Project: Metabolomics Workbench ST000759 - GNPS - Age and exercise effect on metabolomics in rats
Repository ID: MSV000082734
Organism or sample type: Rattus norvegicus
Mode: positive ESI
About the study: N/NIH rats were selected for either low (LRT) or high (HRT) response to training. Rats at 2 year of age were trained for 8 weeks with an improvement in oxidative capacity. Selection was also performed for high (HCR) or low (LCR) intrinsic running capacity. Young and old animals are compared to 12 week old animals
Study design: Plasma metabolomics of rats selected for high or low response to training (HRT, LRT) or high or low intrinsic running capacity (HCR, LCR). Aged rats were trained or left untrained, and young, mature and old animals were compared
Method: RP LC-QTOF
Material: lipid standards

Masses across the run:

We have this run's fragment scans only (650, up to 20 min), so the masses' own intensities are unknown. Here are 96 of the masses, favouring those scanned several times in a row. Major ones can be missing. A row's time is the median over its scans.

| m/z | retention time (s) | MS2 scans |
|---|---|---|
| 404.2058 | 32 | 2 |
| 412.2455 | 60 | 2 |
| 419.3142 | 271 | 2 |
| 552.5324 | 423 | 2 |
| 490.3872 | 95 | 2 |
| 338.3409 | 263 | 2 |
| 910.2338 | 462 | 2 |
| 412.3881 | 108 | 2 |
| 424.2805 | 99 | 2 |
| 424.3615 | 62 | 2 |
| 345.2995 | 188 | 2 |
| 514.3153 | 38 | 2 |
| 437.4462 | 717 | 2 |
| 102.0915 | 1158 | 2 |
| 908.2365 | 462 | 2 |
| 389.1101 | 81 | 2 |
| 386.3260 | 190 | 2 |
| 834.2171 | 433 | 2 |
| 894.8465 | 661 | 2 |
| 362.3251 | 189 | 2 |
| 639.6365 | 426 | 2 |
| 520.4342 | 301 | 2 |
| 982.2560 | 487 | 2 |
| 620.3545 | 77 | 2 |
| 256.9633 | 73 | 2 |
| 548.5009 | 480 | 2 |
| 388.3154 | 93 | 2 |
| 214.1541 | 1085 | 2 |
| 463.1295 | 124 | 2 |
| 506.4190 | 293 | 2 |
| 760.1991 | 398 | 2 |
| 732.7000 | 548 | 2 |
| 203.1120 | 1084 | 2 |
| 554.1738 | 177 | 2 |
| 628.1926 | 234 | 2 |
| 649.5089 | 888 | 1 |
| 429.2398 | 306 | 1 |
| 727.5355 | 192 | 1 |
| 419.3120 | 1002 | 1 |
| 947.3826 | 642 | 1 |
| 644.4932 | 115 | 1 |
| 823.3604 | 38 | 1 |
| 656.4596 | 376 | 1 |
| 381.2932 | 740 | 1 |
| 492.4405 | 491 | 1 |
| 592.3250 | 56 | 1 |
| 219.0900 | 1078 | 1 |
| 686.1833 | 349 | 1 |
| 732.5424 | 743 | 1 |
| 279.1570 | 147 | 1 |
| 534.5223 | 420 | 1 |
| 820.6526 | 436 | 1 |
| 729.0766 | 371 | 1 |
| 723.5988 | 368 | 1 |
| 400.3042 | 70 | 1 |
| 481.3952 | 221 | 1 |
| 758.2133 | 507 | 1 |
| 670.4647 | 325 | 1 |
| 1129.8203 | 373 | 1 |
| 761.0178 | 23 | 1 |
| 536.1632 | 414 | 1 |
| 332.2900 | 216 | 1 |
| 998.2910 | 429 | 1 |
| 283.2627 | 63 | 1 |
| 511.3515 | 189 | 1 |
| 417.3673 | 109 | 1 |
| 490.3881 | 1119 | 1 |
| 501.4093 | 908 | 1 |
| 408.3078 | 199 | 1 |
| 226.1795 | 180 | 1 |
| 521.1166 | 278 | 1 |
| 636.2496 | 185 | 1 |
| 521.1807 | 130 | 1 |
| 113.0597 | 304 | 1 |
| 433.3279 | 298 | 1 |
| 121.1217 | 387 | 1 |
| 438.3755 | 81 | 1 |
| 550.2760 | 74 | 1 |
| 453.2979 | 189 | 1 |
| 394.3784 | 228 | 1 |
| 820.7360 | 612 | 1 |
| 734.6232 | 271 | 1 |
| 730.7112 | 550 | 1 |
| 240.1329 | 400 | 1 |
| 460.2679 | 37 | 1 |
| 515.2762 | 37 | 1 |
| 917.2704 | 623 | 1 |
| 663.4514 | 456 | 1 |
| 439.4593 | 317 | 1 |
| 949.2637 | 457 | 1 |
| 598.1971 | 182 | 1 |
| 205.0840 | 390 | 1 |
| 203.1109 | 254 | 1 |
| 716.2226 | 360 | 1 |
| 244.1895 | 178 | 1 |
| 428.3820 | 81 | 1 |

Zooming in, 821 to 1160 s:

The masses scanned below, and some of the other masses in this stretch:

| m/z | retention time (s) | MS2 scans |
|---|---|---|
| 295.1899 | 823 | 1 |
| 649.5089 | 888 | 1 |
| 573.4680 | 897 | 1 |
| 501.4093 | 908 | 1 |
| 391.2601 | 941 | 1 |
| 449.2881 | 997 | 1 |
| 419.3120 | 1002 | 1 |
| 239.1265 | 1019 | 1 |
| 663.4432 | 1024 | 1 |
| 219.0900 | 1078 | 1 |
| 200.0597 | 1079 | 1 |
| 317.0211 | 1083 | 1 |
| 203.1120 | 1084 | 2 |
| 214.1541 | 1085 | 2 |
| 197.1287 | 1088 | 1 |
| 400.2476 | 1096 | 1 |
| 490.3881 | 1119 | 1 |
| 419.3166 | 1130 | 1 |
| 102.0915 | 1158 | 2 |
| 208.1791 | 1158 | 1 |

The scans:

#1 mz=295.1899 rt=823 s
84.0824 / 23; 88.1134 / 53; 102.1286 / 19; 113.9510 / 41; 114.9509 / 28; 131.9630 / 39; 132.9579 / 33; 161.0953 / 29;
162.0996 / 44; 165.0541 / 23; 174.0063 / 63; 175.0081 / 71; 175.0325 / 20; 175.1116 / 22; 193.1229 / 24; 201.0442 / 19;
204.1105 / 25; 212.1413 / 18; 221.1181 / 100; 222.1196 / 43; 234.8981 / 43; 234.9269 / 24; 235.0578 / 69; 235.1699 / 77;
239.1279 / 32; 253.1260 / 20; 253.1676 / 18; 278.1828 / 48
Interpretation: Losses from the precursor: C4H8 to 239.1279, C2H4O2 to 235.1699. By mass alone: 102.1286 C6H16N+, 88.1134 C5H14N+.

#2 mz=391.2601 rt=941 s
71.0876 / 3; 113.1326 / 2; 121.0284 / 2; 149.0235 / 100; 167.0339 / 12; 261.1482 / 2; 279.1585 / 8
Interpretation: Ranked ion formulas (unconfirmed): C22H35N2O4+ 0.08.

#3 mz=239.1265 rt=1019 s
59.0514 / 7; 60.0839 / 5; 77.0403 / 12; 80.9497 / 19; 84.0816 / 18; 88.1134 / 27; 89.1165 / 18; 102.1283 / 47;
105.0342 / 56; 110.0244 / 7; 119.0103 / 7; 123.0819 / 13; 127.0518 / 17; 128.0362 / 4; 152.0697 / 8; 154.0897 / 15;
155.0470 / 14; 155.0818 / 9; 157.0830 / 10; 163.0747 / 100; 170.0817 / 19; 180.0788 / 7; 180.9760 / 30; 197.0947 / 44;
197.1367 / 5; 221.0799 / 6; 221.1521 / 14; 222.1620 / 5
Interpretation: By mass alone: 102.1283 C6H16N+, 88.1134 C5H14N+, 84.0816 C5H10N+.

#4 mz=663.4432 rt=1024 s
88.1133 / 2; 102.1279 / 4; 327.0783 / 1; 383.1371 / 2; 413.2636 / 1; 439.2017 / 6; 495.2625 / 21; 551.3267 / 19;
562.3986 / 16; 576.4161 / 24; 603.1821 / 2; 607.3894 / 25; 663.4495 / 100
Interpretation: By mass alone: 102.1279 C6H16N+, 88.1133 C5H14N+.

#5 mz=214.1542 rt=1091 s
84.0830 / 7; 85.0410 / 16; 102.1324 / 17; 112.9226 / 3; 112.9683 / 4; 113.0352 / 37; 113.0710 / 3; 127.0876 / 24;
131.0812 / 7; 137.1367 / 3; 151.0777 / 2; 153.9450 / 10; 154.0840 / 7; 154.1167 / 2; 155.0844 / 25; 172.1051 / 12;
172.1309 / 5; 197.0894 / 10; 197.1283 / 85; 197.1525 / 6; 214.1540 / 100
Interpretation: Ion formula probably C10H20N3O2+. Another ion of the same compound would help confirm this. Confidence 0.80.
Fragment ions: 113.0352 C4H5N2O2+ loss of C6H15N; 113.0710 C5H9N2O+ loss of C5H11NO; 127.0876 C6H11N2O+ loss of C4H9NO; 131.0812 C5H11N2O2+ loss of C5H9N; 197.1283 C10H17N2O2+ loss of NH3; 214.1540 C10H20N3O2+ precursor

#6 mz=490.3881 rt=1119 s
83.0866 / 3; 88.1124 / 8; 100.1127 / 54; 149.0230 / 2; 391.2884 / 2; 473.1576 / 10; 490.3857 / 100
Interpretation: Ion C30H52NO4+, likely [M+H]+ of C30H51NO4; structure open. Confidence 0.86.
Fragment ions: 83.0866 C6H11+; 88.1124 C5H14N+; 100.1127 C6H14N+; 149.0230 C8H5O3+; 490.3857 C30H52NO4+ precursor

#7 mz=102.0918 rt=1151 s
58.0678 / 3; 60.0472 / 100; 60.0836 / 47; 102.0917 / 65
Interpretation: Ion formula probably C5H12NO+.

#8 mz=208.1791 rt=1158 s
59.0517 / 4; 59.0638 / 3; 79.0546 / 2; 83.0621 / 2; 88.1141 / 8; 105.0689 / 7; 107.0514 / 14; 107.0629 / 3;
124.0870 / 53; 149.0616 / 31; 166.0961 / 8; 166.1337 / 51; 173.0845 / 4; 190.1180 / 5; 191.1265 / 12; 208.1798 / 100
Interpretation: Ion C12H22N3+, likely [M+H]+ of C12H21N3; structure open. Confidence 0.78.
Fragment ions: 105.0689 C8H9+ loss of C4H13N3; 124.0870 C6H10N3+ loss of C6H12; 166.1337 C9H16N3+ loss of C3H6; 208.1798 C12H22N3+ precursor

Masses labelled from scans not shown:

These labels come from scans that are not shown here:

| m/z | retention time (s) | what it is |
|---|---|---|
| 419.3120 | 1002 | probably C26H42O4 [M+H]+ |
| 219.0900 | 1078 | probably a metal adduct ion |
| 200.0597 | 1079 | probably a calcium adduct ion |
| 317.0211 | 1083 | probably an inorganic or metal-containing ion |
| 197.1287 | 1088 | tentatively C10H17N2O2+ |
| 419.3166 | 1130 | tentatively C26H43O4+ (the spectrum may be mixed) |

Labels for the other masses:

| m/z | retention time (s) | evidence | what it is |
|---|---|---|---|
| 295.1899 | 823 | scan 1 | unlabelled |
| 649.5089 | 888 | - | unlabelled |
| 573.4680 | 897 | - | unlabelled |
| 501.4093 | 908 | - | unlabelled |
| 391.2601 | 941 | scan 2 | unlabelled |
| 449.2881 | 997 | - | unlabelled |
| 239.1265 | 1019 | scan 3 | unlabelled |
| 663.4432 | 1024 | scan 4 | unlabelled |
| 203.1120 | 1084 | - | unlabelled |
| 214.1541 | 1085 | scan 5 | tentatively C10H20N3O2+ |
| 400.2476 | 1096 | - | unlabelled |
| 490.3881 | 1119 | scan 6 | probably C30H51NO4 [M+H]+ |
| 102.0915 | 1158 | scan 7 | tentatively C5H12NO+ |
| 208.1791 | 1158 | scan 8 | probably C12H21N3 [M+H]+ |